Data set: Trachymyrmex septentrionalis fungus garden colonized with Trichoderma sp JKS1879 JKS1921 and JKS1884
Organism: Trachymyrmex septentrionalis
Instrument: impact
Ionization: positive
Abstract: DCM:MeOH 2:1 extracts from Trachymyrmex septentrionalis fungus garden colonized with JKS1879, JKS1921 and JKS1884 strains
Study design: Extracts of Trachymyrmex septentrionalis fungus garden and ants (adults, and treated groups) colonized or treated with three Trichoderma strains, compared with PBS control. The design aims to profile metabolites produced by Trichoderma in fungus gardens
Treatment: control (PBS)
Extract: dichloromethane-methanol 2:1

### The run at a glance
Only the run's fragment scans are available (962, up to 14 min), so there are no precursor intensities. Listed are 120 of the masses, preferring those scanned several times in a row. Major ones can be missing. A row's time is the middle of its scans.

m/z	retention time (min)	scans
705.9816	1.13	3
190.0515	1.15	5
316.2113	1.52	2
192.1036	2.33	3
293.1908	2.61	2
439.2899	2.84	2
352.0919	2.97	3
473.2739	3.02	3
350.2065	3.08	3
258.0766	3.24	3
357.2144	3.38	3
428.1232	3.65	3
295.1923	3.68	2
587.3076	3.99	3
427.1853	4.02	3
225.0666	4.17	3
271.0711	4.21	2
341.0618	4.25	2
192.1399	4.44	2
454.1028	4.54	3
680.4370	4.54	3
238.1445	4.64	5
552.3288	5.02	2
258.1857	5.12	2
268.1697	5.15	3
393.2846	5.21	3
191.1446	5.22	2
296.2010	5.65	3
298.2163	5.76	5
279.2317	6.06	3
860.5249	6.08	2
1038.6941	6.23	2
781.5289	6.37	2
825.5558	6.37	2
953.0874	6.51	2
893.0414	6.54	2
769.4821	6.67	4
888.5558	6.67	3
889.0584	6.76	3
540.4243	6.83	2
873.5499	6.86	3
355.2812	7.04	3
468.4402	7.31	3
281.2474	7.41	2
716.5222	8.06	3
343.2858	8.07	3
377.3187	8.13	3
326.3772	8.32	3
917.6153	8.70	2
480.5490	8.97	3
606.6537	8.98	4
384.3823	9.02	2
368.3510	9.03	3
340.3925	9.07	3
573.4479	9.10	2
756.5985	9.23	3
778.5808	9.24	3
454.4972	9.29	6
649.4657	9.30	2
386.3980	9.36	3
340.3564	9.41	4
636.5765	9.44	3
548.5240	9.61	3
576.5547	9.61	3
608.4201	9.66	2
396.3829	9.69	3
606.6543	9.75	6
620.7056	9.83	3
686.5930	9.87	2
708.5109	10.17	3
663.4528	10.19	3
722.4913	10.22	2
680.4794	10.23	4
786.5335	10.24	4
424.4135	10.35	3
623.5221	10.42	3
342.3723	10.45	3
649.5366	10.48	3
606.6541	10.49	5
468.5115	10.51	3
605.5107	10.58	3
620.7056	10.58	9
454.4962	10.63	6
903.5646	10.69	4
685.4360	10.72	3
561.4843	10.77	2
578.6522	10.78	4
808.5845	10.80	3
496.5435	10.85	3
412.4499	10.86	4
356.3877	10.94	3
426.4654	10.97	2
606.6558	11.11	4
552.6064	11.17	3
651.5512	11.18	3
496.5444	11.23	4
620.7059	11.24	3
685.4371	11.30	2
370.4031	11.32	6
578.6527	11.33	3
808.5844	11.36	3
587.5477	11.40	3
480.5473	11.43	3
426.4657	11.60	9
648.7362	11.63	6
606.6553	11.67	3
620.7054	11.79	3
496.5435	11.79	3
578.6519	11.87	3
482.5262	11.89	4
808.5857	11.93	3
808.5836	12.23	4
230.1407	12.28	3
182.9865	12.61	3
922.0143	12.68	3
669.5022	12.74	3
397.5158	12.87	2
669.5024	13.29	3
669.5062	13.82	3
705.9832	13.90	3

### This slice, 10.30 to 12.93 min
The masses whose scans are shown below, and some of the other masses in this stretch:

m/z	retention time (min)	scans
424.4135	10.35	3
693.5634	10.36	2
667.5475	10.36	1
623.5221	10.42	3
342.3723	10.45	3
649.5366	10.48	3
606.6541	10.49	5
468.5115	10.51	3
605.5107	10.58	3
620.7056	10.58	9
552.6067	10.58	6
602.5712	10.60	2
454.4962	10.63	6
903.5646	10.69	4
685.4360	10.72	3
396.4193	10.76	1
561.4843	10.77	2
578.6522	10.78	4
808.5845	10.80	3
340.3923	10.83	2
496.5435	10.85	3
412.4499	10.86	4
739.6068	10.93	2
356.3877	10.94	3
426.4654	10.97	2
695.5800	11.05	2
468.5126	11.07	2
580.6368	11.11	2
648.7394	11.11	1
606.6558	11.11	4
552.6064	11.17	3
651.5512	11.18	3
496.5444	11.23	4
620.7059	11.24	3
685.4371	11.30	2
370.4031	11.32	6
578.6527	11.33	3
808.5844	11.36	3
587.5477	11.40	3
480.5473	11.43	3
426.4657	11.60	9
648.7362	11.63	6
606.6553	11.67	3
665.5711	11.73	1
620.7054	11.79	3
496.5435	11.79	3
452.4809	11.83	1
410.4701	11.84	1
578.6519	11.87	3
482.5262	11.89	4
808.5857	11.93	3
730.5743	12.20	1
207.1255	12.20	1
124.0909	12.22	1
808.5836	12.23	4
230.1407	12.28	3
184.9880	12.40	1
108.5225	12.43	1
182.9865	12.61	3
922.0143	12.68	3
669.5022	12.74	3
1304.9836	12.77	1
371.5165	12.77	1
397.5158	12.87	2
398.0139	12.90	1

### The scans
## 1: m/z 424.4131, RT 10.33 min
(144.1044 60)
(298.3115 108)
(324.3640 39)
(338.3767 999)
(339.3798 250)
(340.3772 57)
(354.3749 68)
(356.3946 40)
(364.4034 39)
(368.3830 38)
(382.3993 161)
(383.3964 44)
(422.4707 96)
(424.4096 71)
Tentative composition C27H54NO2+. A better scan would help confirm this.

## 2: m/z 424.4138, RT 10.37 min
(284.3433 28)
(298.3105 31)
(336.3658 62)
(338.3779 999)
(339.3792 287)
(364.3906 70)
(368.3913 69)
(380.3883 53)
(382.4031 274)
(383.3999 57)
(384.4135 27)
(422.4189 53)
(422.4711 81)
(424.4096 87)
Tentative composition C27H54NO2+. A better scan would help confirm this.
Peak assignments:
  336.3658: C23H46N+ (loss of C4H8O2)
  338.3779: C23H48N+ (loss of C4H6O2)
  368.3913: C24H50NO+ (loss of C3H4O)
  380.3883: C25H50NO+ (loss of C2H4O)

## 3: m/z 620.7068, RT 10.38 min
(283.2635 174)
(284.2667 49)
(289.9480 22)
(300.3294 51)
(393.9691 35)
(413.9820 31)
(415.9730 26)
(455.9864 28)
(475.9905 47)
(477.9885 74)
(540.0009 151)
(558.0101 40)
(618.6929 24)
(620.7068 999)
Likely inorganic or metal-containing ion. A better scan would help confirm this.

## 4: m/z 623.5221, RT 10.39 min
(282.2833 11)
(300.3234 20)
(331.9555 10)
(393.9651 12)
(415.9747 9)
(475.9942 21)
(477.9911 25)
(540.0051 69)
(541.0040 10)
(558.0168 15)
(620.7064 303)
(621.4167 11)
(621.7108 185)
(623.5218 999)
Likely inorganic or metal-containing ion. A better scan would help confirm this.

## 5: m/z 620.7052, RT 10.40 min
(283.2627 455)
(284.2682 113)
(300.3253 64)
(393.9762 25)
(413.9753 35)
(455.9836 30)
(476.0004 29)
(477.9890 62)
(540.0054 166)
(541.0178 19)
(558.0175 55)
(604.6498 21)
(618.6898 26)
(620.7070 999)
Likely inorganic or metal-containing ion. A better scan would help confirm this.

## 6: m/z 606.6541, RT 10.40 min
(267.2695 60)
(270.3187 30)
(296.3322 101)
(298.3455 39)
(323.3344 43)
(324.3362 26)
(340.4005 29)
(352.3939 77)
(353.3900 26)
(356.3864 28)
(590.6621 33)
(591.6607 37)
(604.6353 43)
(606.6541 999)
Ranked ion formulas (unconfirmed): C41H84NO+ 0.38.

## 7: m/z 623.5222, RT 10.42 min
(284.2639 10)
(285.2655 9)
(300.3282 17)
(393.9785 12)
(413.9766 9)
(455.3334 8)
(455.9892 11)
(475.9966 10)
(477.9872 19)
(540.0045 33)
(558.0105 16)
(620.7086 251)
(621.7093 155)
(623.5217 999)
Likely inorganic or metal-containing ion. A better scan would help confirm this.

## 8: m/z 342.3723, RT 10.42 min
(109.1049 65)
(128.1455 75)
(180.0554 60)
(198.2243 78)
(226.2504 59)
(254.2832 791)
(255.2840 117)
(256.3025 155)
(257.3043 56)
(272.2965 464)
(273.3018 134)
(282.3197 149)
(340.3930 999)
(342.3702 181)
Tentative composition C22H48NO+. The call may need more than this one scan.

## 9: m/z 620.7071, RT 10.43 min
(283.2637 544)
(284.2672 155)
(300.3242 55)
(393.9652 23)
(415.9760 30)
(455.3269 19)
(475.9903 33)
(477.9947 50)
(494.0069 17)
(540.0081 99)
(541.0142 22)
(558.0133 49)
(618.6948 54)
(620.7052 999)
Likely inorganic or metal-containing ion. A better scan would help confirm this.

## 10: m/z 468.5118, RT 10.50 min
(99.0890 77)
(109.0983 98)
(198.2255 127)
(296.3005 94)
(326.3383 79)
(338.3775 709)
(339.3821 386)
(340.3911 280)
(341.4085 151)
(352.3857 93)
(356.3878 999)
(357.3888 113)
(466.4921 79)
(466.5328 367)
Tentative composition C31H66NO+.
Peak assignments:
  338.3775: C23H48N+
  356.3878: C23H50NO+

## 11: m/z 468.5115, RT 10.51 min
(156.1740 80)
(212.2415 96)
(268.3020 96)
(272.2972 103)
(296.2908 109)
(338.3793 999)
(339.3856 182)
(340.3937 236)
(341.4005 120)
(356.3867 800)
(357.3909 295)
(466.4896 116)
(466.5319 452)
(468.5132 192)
Tentative composition C31H66NO+.

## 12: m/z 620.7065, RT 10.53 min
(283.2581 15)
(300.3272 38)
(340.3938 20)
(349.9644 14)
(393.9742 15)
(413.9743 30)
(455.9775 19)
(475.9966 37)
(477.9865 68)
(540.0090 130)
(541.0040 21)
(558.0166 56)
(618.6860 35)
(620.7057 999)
Likely inorganic or metal-containing ion. A better scan would help confirm this.

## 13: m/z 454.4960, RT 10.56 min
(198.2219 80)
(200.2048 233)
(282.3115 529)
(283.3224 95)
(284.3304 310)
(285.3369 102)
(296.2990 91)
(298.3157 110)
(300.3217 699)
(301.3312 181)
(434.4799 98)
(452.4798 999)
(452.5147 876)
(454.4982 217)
Tentative composition C30H64NO+. A better scan would help confirm this.

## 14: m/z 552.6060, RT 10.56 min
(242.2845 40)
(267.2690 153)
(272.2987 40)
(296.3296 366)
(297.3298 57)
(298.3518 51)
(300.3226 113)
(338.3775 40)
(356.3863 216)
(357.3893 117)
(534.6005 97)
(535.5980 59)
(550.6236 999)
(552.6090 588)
Tentative composition C37H78NO+.

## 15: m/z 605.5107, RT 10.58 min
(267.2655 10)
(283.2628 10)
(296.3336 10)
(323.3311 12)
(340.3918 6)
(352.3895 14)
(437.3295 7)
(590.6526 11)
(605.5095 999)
Tentative composition C36H70NaO5+.

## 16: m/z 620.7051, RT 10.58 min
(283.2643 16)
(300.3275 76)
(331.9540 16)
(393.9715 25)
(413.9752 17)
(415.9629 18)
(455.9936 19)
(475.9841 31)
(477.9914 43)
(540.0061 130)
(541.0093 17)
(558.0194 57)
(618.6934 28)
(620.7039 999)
Likely inorganic or metal-containing ion. A better scan would help confirm this.

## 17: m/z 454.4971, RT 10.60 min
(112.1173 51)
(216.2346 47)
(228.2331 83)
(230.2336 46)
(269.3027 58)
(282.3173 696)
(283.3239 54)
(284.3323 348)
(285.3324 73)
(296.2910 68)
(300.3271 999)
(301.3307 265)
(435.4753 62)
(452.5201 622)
Tentative composition C30H64NO+. A better scan would help confirm this.
Peak assignments:
  216.2346: C13H30NO+
  228.2331: C14H30NO+
  282.3173: C19H40N+
  284.3323: C19H42N+
  300.3271: C19H42NO+

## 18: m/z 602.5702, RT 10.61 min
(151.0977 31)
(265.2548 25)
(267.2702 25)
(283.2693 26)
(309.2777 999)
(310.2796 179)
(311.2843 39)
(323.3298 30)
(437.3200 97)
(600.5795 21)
Tentative composition C36H76NO5+. A better scan would help confirm this.

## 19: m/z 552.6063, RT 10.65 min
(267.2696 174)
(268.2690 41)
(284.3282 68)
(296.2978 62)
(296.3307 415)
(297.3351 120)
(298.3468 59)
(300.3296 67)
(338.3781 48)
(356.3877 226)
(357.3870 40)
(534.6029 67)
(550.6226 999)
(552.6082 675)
Tentative composition C37H78NO+.

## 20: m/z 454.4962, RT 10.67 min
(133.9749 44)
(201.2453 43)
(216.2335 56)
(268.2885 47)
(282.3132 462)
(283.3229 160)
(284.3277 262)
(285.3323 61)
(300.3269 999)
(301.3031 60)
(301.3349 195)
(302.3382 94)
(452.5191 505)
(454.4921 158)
Tentative composition C30H64NO+. A better scan would help confirm this.

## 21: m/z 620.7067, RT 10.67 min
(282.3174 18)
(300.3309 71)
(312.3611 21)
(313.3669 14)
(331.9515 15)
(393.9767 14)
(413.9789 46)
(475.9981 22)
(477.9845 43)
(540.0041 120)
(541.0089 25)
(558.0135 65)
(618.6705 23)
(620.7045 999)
Likely inorganic or metal-containing ion. A better scan would help confirm this.

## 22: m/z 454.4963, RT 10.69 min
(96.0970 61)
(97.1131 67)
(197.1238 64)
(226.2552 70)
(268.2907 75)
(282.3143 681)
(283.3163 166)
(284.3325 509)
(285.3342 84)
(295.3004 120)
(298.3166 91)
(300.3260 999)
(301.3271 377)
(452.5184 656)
Tentative composition C30H64NO+. A better scan would help confirm this.

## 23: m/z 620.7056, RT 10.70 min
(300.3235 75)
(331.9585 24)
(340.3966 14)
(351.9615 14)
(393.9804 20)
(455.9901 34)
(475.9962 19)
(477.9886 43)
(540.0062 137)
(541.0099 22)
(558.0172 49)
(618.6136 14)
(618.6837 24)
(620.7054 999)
Likely inorganic or metal-containing ion. A better scan would help confirm this.

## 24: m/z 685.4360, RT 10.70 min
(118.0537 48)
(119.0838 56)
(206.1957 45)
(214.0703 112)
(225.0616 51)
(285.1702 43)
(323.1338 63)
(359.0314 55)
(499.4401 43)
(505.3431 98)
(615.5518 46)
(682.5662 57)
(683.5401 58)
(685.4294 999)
Likely siloxane background ion. A better scan would help confirm this.

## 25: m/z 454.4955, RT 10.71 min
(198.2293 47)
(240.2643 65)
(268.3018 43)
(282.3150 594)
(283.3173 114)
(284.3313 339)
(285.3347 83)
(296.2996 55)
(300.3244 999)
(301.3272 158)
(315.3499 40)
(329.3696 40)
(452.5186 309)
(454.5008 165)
Tentative composition C30H64NO+. A better scan would help confirm this.

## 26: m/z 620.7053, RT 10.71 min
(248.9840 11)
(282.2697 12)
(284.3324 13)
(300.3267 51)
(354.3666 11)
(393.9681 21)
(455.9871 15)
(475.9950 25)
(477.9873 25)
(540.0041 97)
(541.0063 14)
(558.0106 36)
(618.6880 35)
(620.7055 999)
Likely inorganic or metal-containing ion. A better scan would help confirm this.

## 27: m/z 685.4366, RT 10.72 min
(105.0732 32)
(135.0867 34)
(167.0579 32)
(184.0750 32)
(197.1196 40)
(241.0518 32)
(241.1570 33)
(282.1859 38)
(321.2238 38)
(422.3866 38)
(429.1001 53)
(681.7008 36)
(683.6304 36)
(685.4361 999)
Likely siloxane background ion. A better scan would help confirm this.

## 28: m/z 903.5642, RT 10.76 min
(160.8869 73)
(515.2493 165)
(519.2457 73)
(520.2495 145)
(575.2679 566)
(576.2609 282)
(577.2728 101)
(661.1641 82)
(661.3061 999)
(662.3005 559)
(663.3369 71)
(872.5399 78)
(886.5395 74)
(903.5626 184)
Tentative composition C55H75N4O7+. The call may need more than this one scan.
Peak assignments:
  519.2457: C32H31N4O3+
  575.2679: C35H35N4O4+
  661.3061: C39H41N4O6+
  662.3005: C40H42N2O7+•
  663.3369: C42H47O7+
  886.5395: C55H72N3O7+ (loss of NH3)
  903.5626: C55H75N4O7+ precursor

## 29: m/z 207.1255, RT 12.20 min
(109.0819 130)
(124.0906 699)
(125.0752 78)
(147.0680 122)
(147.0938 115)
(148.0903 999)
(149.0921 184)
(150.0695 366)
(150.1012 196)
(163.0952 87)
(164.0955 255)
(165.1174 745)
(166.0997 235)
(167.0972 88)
Tentative composition C10H15N4O+. A better scan would help confirm this. Much of the strong signal is not assigned to this ion.

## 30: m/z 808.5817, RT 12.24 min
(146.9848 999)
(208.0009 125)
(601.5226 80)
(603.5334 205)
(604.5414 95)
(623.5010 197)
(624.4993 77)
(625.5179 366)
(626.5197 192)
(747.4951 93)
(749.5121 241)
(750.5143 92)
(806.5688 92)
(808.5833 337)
The ion is C44H84NNaO8P+. Class: Glycerophospholipids.
Peak assignments:
  146.9848: C4H4O4P+
  749.5121: C41H75NaO8P+ (loss of C3H9N)
  808.5833: C44H84NNaO8P+ precursor

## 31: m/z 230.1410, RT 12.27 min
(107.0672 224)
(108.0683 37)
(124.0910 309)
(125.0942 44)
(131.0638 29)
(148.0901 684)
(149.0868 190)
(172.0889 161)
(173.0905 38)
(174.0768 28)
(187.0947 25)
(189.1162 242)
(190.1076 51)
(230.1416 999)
Tentative composition C12H16N5+. The call may need more than this one scan. Much of the strong signal is not assigned to this ion.

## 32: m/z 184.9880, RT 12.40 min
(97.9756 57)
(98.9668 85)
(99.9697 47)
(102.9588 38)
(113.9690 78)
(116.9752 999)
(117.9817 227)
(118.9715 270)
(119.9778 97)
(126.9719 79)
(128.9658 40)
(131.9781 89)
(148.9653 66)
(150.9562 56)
Likely inorganic or metal-containing ion.

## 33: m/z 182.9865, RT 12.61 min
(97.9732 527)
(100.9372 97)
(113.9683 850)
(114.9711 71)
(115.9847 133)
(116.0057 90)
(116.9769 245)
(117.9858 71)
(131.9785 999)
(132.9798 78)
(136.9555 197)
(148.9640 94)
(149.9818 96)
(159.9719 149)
Likely inorganic or metal-containing ion.

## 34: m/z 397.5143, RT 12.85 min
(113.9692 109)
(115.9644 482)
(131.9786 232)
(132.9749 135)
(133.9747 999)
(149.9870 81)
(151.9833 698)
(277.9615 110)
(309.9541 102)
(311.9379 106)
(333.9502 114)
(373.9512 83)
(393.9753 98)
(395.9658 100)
Likely inorganic or metal-containing ion.

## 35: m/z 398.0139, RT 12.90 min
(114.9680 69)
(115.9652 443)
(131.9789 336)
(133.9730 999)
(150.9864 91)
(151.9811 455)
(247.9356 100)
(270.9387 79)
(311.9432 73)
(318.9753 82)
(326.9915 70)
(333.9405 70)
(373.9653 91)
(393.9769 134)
Likely inorganic or metal-containing ion.

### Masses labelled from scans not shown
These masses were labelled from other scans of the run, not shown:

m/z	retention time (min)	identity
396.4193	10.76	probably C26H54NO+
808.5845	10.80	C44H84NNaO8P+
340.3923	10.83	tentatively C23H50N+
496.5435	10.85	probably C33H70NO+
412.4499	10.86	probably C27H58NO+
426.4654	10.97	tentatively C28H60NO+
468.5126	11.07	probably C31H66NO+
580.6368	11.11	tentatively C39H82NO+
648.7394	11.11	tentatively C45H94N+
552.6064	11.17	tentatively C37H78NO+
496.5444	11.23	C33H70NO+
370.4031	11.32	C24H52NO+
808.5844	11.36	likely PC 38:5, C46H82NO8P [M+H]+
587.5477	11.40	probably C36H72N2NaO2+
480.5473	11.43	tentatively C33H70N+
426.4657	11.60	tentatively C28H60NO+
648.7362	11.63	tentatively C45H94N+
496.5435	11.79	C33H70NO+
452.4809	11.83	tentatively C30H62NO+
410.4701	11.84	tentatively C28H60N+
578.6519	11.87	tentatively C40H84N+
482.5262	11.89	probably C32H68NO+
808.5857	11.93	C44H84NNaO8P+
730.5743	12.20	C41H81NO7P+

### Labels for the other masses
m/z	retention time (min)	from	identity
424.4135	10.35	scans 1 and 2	tentatively C27H54NO2+
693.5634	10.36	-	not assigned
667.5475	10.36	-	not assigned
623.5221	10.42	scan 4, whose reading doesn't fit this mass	not assigned
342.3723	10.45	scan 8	tentatively C22H48NO+
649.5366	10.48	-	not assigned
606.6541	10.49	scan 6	not assigned
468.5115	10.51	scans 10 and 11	tentatively C31H66NO+
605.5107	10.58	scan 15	tentatively C36H70NaO5+
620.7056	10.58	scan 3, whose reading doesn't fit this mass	not assigned
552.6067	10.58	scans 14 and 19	tentatively C37H78NO+
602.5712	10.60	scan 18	tentatively C36H76NO5+
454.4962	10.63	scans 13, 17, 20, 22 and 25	tentatively C30H64NO+
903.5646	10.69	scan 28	tentatively C55H75N4O7+
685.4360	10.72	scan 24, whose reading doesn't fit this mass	not assigned
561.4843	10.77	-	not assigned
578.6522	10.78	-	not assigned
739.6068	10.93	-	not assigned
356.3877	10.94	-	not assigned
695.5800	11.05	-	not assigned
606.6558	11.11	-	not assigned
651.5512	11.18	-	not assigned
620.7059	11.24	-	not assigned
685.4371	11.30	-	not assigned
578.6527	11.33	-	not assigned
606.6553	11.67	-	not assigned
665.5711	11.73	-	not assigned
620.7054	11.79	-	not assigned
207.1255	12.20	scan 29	tentatively C10H15N4O+ (the spectrum may be mixed)
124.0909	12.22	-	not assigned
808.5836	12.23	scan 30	C44H84NNaO8P+
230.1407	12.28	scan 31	tentatively C12H16N5+ (the spectrum may be mixed)
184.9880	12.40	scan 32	probably an inorganic or metal-containing ion
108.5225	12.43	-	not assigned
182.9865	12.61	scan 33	probably an inorganic or metal-containing ion
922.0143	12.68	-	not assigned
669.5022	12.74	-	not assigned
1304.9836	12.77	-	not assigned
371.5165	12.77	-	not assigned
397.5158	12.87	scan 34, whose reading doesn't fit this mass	not assigned
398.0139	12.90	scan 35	probably an inorganic or metal-containing ion